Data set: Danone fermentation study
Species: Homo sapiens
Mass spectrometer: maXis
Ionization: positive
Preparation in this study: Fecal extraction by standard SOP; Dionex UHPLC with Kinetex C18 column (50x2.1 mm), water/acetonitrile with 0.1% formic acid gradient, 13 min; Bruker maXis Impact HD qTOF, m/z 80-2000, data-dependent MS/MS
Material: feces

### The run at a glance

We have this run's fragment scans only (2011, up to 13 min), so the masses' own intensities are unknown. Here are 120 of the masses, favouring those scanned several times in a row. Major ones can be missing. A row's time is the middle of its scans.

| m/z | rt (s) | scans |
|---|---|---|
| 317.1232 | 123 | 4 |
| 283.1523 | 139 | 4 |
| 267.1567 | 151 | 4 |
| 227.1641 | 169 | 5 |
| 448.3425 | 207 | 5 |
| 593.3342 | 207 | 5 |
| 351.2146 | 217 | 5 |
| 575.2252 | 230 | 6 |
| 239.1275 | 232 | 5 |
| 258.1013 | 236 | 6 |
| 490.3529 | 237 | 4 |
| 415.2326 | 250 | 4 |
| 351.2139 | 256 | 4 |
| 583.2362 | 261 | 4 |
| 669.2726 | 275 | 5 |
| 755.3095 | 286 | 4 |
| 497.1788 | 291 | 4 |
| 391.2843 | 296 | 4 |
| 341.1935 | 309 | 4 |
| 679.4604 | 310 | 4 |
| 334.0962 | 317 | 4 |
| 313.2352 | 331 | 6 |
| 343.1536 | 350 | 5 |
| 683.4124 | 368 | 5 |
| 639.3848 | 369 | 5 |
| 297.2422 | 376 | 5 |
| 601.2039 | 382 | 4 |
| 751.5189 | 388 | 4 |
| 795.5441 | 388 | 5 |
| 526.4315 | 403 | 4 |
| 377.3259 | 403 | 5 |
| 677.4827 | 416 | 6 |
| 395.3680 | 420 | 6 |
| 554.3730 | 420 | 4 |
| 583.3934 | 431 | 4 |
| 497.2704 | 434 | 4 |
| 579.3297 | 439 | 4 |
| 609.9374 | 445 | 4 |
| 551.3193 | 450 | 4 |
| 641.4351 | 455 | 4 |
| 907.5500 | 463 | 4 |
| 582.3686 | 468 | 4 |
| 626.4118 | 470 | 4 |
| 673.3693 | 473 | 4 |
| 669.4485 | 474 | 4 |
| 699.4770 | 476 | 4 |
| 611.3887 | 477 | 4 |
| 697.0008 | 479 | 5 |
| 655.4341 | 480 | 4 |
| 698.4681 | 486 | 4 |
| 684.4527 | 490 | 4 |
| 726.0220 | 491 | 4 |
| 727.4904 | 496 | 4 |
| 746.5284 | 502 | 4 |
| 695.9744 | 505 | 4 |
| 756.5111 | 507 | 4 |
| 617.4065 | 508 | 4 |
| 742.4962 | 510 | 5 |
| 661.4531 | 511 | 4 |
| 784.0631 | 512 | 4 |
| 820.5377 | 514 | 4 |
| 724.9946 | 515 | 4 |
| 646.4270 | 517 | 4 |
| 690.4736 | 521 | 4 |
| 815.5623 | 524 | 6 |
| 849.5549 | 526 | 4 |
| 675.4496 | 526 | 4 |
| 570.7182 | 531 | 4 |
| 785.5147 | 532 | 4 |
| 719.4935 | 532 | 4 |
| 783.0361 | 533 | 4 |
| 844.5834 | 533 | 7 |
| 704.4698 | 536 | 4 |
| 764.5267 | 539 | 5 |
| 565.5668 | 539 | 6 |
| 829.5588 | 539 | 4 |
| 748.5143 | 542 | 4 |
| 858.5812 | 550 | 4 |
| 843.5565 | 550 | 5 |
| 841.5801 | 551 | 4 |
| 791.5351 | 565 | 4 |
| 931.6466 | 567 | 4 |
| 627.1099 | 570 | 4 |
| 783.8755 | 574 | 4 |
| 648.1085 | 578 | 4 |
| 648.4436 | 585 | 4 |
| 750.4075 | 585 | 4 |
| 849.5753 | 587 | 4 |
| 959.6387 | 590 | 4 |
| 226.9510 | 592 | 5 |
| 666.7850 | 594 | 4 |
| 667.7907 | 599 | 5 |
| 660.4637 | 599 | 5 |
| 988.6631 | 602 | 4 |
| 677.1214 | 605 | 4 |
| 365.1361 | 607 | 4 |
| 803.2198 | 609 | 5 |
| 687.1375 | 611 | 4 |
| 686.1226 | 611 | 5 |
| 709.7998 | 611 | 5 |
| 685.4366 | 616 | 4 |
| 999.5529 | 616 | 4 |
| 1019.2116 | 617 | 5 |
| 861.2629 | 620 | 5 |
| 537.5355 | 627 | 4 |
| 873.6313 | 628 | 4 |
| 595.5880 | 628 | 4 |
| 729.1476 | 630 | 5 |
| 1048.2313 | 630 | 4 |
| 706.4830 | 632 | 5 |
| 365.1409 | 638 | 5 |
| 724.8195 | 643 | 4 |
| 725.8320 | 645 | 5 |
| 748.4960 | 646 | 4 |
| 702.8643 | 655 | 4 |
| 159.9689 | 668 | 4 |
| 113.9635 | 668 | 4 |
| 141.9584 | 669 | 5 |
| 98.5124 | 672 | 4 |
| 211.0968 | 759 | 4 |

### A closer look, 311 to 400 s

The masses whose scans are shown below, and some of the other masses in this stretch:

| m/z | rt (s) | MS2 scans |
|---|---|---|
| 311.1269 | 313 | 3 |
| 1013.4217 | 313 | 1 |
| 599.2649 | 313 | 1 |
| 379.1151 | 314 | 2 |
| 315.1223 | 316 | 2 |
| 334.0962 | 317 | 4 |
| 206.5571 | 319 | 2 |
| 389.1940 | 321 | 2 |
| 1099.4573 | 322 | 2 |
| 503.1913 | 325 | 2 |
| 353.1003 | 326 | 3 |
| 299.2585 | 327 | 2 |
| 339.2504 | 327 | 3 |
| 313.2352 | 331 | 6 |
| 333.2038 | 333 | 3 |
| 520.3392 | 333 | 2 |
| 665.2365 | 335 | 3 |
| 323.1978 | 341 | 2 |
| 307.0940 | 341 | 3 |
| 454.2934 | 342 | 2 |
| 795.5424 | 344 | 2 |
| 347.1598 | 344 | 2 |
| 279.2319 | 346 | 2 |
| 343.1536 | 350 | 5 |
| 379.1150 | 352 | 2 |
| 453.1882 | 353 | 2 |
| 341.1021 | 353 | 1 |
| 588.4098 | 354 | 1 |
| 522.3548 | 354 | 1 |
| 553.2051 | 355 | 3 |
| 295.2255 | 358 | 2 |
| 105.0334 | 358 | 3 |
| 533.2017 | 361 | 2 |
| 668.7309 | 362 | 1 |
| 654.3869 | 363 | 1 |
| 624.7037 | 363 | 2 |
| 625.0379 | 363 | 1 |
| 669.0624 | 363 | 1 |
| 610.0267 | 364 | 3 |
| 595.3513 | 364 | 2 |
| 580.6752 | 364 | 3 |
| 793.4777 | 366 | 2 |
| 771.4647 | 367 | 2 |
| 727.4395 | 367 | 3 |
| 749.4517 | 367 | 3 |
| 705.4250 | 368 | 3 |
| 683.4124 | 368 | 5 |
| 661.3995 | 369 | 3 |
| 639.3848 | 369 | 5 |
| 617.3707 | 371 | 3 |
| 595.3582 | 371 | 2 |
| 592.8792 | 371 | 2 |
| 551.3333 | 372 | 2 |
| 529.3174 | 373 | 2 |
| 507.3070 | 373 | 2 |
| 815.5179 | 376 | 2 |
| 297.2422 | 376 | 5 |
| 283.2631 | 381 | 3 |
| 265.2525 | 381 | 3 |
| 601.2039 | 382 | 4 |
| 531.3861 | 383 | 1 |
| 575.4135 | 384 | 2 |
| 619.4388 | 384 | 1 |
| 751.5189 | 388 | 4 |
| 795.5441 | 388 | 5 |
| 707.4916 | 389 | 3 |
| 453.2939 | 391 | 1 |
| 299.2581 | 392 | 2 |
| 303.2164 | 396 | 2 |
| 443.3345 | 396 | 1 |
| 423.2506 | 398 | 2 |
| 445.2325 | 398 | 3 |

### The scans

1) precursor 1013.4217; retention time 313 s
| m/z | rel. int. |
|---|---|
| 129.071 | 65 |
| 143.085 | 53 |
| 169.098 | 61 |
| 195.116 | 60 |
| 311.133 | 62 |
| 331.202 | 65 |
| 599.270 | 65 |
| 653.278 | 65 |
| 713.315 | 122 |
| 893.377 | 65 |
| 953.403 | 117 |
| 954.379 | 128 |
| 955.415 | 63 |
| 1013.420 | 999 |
Tentative composition C46H70NaO23+. This scan alone may not settle the call.
Assigned peaks: 143.085: C11H11+; 195.116: C15H15+; 311.133: C12H23O9+; 331.202: C22H28NaO+; 1013.420: C46H70NaO23+ precursor

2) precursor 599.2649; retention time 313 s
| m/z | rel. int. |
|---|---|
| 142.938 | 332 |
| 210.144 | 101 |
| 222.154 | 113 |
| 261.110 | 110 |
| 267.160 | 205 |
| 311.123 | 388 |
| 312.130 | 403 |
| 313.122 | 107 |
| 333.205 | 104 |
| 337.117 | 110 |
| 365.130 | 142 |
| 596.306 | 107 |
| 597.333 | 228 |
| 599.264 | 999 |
No formula scored well. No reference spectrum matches.

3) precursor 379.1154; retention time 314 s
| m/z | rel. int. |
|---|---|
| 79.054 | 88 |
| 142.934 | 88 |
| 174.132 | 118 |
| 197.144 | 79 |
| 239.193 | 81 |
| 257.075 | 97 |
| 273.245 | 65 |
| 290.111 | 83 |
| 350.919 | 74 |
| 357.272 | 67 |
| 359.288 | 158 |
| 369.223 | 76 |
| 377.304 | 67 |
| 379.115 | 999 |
Tentative composition C20H20NaO6+.

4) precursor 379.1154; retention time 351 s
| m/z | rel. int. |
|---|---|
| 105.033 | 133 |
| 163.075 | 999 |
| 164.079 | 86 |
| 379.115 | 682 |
Tentative composition C20H20NaO6+. This scan alone may not settle the call.
Assigned peaks: 105.033: C7H5O+; 163.075: C10H11O2+; 379.115: C20H20NaO6+ precursor

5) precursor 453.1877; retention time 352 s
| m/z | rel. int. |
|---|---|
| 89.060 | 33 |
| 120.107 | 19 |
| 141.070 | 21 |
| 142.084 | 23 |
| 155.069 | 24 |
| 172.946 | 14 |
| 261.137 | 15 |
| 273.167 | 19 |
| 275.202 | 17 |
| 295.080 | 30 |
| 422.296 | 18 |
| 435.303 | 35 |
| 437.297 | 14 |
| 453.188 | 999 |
Tentative composition C24H30NaO7+.

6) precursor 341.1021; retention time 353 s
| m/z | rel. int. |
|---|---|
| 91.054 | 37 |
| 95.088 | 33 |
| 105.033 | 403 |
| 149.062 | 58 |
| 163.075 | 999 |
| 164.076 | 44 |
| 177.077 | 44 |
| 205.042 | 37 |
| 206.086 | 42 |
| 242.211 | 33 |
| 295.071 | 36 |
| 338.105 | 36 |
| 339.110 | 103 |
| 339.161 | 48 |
Tentative composition C19H17O6+. This scan alone may not settle the call.
Assigned peaks: 105.033: C7H5O+; 163.075: C10H11O2+

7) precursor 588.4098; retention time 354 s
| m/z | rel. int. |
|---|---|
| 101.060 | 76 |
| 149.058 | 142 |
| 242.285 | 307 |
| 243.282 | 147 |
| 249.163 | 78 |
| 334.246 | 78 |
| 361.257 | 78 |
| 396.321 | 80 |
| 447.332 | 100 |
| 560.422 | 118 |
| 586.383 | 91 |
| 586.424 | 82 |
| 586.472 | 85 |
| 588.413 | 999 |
Tentative composition C30H55N5NaO5+. Another ion of the same compound would help confirm this.

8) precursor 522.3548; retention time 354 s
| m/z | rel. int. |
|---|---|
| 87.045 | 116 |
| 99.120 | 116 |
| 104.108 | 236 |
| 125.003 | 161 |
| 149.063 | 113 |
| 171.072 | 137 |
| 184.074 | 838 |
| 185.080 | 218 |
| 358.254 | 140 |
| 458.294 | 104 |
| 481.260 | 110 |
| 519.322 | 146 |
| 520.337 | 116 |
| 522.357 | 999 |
Ion formula C26H53NO7P+; adduct and structure open.

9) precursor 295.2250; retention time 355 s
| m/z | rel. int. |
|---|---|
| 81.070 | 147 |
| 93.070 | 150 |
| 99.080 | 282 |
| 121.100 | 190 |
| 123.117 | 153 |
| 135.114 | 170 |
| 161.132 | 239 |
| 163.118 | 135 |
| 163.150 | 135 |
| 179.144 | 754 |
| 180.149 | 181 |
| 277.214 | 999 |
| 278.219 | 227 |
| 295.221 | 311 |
Ion formula C18H31O3+; adduct and structure open. This scan alone may not settle the call.

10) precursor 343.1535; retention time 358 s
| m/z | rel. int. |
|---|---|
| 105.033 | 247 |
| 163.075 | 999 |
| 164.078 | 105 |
[M+H]+ of C20H22O5; probably Di(propylene glycol) dibenzoate, CC(COCC(C)OC(=O)c1ccccc1)OC(=O)c1ccccc1 or a near isomer. Likely class: Benzene and substituted derivatives.
Ranked candidates for C20H22O5 [M+H]+: Di(propylene glycol) dibenzoate, CC(COCC(C)OC(=O)c1ccccc1)OC(=O)c1ccccc1 (0.34); 2-(2-benzoyloxypropoxy)propyl benzoate, CC(COC(=O)c1ccccc1)OCC(C)OC(=O)c1ccccc1 (0.11); 3-(3-benzoyloxypropoxy)propyl benzoate, O=C(OCCCOCCCOC(=O)c1ccccc1)c1ccccc1 (0.10); 2-(1-benzoyloxypropan-2-yloxy)propyl benzoate, CC(COC(=O)c1ccccc1)OC(C)COC(=O)c1ccccc1 (0.09); none of these (0.36)
Assigned peaks: 105.033: C7H5O+; 163.075: C10H11O2+

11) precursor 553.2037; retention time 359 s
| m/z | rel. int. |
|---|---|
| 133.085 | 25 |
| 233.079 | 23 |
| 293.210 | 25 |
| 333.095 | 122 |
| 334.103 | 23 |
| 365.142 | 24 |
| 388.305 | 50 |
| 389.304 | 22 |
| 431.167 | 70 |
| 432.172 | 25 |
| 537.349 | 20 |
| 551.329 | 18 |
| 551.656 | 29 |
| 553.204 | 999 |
Tentative composition C28H34NaO10+.
Ranked candidates for C28H34O10 [M+Na]+: CC(=O)OCC12C(OC(C)=O)CCC(C)C13OC(C)(C)C(C(=O)C2OC(=O)c1ccccc1)C3OC(C)=O (0.20); none of these (0.80)
Assigned peaks: 133.085: C6H13O3+; 233.079: C11H14NaO4+; 431.167: C21H28NaO8+; 553.204: C28H34NaO10+ precursor

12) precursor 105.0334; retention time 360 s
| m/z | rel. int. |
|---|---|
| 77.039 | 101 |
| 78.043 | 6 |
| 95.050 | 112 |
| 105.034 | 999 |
Ion formula C7H5O+; adduct and structure open. This scan alone may not settle the call.

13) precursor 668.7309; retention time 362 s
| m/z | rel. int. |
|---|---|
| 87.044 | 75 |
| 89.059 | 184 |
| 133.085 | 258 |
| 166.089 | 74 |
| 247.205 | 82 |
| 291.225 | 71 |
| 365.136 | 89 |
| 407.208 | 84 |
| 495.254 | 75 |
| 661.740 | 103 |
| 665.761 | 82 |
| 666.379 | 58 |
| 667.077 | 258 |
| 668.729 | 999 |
Fragments with one fitting formula: 89.059 C4H9O2+, 87.044 C4H7O2+. No formula scored well. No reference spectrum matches.

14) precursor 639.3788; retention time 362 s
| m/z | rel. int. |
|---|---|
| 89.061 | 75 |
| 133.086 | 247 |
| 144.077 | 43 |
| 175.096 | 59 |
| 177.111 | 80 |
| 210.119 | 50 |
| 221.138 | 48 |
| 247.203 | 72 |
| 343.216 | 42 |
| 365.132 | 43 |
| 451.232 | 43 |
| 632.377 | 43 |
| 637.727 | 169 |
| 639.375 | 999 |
Fragments with one fitting formula: 133.086 C6H13O3+. No formula scored well. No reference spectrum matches.

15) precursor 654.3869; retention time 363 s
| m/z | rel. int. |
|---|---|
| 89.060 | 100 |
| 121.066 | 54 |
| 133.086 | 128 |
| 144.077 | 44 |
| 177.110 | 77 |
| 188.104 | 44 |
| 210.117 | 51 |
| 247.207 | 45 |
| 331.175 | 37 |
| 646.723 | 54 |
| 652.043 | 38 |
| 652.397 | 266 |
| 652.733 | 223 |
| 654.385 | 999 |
Fragments with one fitting formula: 133.086 C6H13O3+, 121.066 C8H9O+, 89.060 C4H9O2+. No formula scored well. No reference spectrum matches.

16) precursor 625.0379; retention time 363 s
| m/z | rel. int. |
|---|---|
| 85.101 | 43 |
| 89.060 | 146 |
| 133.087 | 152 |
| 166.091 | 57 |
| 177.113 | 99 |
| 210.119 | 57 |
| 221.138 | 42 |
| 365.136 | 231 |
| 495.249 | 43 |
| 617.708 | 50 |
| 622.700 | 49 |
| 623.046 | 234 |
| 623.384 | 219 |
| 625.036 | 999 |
Fragments with one fitting formula: 133.087 C6H13O3+, 89.060 C4H9O2+, 85.101 C6H13+. No formula scored well. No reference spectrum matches.

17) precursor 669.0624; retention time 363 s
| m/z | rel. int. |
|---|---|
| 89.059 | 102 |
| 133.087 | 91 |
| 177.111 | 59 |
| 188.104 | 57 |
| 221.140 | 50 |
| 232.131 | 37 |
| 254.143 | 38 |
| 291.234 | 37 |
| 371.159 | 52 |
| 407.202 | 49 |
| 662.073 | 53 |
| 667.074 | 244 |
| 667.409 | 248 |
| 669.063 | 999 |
Fragments with one fitting formula: 133.087 C6H13O3+, 89.059 C4H9O2+. No formula scored well. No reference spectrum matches.

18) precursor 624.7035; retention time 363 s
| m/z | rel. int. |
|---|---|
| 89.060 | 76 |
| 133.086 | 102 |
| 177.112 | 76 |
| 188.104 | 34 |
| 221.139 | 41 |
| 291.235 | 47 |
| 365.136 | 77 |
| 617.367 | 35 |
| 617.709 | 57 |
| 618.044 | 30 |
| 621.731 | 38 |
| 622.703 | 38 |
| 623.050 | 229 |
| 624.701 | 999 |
Fragments with one fitting formula: 133.086 C6H13O3+, 89.060 C4H9O2+. No formula scored well. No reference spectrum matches.

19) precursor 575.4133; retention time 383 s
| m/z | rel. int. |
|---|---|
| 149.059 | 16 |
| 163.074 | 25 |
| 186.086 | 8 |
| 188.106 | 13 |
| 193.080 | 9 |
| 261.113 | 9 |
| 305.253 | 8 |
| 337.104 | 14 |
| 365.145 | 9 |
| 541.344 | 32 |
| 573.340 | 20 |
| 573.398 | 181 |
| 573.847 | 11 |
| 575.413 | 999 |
Tentative composition C29H60NaO9+. Another ion of the same compound would help confirm this.

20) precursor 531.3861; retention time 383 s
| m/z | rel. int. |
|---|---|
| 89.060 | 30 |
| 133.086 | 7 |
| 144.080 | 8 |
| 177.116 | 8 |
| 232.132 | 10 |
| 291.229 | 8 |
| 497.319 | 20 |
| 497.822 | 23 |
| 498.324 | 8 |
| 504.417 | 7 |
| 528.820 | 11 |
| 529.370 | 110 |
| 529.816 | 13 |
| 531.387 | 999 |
Tentative composition C27H56NaO8+. Another ion of the same compound would help confirm this.

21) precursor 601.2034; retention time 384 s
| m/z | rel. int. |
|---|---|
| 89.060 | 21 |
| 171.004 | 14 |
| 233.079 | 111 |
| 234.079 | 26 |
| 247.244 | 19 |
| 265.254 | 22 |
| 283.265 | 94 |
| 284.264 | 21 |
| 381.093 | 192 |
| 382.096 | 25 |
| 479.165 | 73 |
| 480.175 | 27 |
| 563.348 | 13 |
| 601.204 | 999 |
Tentative composition C32H34NaO10+. This scan alone may not settle the call.
Assigned peaks: 89.060: C4H9O2+; 233.079: C11H14NaO4+; 381.093: C19H18NaO7+; 479.165: C25H28NaO8+; 601.204: C32H34NaO10+ precursor

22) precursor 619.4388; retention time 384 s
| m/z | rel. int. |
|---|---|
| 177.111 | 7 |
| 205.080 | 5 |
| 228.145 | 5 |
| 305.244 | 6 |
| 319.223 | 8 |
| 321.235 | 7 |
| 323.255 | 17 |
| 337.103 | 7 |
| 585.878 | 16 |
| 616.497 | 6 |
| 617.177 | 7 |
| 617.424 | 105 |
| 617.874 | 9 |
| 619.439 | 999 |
Tentative composition C31H64NaO10+. Another ion of the same compound would help confirm this.

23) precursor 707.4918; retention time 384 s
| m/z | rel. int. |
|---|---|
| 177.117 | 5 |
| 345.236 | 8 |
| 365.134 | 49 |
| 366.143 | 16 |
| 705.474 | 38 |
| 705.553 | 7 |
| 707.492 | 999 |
Tentative composition C35H72NaO12+. Another ion of the same compound would help confirm this.

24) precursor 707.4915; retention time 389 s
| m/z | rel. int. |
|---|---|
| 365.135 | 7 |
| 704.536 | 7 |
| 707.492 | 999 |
Tentative composition C35H72NaO12+. Another ion of the same compound would help confirm this.

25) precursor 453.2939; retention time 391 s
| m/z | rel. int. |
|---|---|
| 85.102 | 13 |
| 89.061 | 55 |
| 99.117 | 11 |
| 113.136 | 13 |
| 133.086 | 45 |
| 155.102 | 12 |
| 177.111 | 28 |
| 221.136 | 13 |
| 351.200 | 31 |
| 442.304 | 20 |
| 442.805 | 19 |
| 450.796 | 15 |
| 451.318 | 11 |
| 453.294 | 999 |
Fragments with one fitting formula: 133.086 C6H13O3+, 99.117 C7H15+, 85.102 C6H13+. No formula scored well. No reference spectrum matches.

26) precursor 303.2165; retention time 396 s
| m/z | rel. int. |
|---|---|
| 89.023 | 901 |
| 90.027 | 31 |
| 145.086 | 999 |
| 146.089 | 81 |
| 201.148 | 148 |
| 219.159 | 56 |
[M+H]+ of C16H30O5, probably dibutyl 2-butoxybutanedioate, CCCCOC(=O)CC(OCCCC)C(=O)OCCCC.
Ranked candidates for C16H30O5 [M+H]+: dibutyl 2-butoxybutanedioate, CCCCOC(=O)CC(OCCCC)C(=O)OCCCC (0.72); bis(2-methylpropyl) 2-(2-methylpropoxy)butanedioate, CC(C)COC(=O)CC(OCC(C)C)C(=O)OCC(C)C (0.03); none of these (0.25)
Assigned peaks: 89.023: C3H5O3+; 145.086: C7H13O3+; 201.148: C11H21O3+; 219.159: C11H23O4+ loss of C5H8O

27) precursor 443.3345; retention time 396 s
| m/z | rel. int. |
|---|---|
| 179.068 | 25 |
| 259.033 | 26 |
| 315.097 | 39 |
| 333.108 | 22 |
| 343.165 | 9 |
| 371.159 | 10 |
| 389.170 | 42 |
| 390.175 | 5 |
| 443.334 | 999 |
Tentative composition C23H48NaO6+. Another ion of the same compound would help confirm this.

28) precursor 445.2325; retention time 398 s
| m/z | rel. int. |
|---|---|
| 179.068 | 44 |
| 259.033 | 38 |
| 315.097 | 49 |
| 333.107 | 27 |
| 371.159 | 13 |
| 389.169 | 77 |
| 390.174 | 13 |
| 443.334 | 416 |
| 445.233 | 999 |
Tentative composition C20H39NaO7P+.

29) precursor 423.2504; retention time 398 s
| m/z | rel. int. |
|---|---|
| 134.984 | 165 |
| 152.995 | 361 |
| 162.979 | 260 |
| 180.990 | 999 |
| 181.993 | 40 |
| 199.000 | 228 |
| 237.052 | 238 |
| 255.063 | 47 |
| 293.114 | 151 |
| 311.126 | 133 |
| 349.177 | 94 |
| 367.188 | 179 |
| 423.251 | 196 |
[M+H]+ of C20H39O7P, probably dibutyl 2-dibutoxyphosphorylbutanedioate, CCCCOC(=O)CC(C(=O)OCCCC)P(=O)(OCCCC)OCCCC.
Ranked candidates for C20H39O7P [M+H]+: dibutyl 2-dibutoxyphosphorylbutanedioate, CCCCOC(=O)CC(C(=O)OCCCC)P(=O)(OCCCC)OCCCC (0.76); none of these (0.24)
Assigned peaks: 134.984: C3H4O4P+; 152.995: C3H6O5P+; 162.979: C4H4O5P+; 180.990: C4H6O6P+; 199.000: C4H8O7P+; 237.052: C8H14O6P+; 255.063: C8H16O7P+; 293.114: C12H22O6P+; 311.126: C12H24O7P+; 349.177: C16H30O6P+ loss of C4H10O; 367.188: C16H32O7P+ loss of C4H8; 423.251: C20H40O7P+ precursor

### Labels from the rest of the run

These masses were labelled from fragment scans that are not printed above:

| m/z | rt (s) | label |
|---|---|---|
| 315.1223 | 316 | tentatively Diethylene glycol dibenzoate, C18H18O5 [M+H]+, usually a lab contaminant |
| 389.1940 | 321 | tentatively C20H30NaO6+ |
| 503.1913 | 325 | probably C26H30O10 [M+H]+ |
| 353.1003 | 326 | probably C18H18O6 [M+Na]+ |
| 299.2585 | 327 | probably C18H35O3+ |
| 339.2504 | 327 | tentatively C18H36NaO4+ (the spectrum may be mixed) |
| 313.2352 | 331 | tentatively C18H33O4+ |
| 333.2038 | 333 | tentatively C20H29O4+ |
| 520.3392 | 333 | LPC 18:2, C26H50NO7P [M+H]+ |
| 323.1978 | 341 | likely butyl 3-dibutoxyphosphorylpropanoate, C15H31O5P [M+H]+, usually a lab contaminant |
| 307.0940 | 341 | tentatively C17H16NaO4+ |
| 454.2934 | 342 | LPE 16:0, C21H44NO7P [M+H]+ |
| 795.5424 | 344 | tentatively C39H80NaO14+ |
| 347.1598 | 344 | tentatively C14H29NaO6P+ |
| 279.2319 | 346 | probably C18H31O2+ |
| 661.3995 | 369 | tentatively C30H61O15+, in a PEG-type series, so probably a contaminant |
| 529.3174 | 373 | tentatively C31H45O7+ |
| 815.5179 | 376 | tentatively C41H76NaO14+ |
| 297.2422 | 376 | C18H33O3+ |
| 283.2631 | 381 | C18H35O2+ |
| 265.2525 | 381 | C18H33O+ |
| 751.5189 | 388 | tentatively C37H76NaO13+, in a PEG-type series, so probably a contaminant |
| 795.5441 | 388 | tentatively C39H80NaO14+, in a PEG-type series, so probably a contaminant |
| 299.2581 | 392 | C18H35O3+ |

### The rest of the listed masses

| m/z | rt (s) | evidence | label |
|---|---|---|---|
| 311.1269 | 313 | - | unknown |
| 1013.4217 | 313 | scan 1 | tentatively C46H70NaO23+ |
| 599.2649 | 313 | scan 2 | unknown |
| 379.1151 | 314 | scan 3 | tentatively C20H20NaO6+ |
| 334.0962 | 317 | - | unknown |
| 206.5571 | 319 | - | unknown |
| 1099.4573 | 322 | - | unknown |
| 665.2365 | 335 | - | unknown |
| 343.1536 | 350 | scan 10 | likely Di(propylene glycol) dibenzoate or an isomer, C20H22O5 [M+H]+, usually a lab contaminant |
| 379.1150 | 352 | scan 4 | tentatively C20H20NaO6+ |
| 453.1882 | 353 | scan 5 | tentatively C24H30NaO7+ |
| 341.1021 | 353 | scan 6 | tentatively C19H17O6+ |
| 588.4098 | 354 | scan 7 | tentatively C30H55N5NaO5+ |
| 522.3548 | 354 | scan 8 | probably C26H53NO7P+ |
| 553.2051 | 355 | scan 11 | tentatively C28H34NaO10+ |
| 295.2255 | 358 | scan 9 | probably C18H31O3+ |
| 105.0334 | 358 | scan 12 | probably C7H5O+ |
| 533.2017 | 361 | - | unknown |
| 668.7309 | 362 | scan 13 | unknown |
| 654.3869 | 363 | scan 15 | unknown |
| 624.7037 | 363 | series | probably a PEG-type polymer or detergent, in a series 44.026 Da apart in neutral mass |
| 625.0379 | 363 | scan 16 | unknown |
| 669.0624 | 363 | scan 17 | unknown |
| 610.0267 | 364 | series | probably a PEG-type polymer or detergent, in a series 44.026 Da apart in neutral mass |
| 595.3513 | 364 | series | probably a PEG-type polymer or detergent, in a series 44.026 Da apart in neutral mass |
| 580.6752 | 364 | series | probably a PEG-type polymer or detergent, in a series 44.026 Da apart in neutral mass |
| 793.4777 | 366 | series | probably a PEG-type polymer or detergent, in a series 44.026 Da apart in neutral mass |
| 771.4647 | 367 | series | probably a PEG-type polymer or detergent, in a series 44.026 Da apart in neutral mass |
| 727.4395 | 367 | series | probably a PEG-type polymer or detergent, in a series 44.026 Da apart in neutral mass |
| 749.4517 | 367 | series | probably a PEG-type polymer or detergent, in a series 44.026 Da apart in neutral mass |
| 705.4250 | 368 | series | probably a PEG-type polymer or detergent, in a series 44.026 Da apart in neutral mass |
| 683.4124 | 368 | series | probably a PEG-type polymer or detergent, in a series 44.026 Da apart in neutral mass |
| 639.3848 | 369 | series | probably a PEG-type polymer or detergent, in a series 44.026 Da apart in neutral mass |
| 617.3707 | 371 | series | probably a PEG-type polymer or detergent, in a series 44.026 Da apart in neutral mass |
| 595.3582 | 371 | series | probably a PEG-type polymer or detergent, in a series 44.026 Da apart in neutral mass |
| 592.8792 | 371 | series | probably a PEG-type polymer or detergent, in a series 44.026 Da apart in neutral mass |
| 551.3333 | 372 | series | probably a PEG-type polymer or detergent, in a series 44.026 Da apart in neutral mass |
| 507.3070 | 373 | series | probably a PEG-type polymer or detergent, in a series 44.026 Da apart in neutral mass |
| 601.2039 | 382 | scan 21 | tentatively C32H34NaO10+ |
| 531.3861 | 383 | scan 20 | tentatively C27H56NaO8+, in a PEG-type series, so probably a contaminant |
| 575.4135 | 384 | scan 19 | tentatively C29H60NaO9+, in a PEG-type series, so probably a contaminant |
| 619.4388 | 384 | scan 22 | tentatively C31H64NaO10+, in a PEG-type series, so probably a contaminant |
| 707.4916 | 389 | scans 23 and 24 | tentatively C35H72NaO12+, in a PEG-type series, so probably a contaminant |
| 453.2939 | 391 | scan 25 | unknown |
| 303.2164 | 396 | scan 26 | likely dibutyl 2-butoxybutanedioate, C16H30O5 [M+H]+, usually a lab contaminant |
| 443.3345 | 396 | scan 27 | tentatively C23H48NaO6+ |
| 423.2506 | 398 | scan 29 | likely dibutyl 2-dibutoxyphosphorylbutanedioate, C20H39O7P [M+H]+, usually a lab contaminant |
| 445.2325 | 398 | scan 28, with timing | probably [M+Na]+ of the molecule that gives 423.2506 (likely dibutyl 2-dibutoxyphosphorylbutanedioate), usually a lab contaminant |

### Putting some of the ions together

- At 398 s, 2 masses probably come from one molecule, likely dibutyl 2-dibutoxyphosphorylbutanedioate (C20H39O7P), usually a lab contaminant: 423.2506 [M+H]+ and 445.2325 [M+Na]+.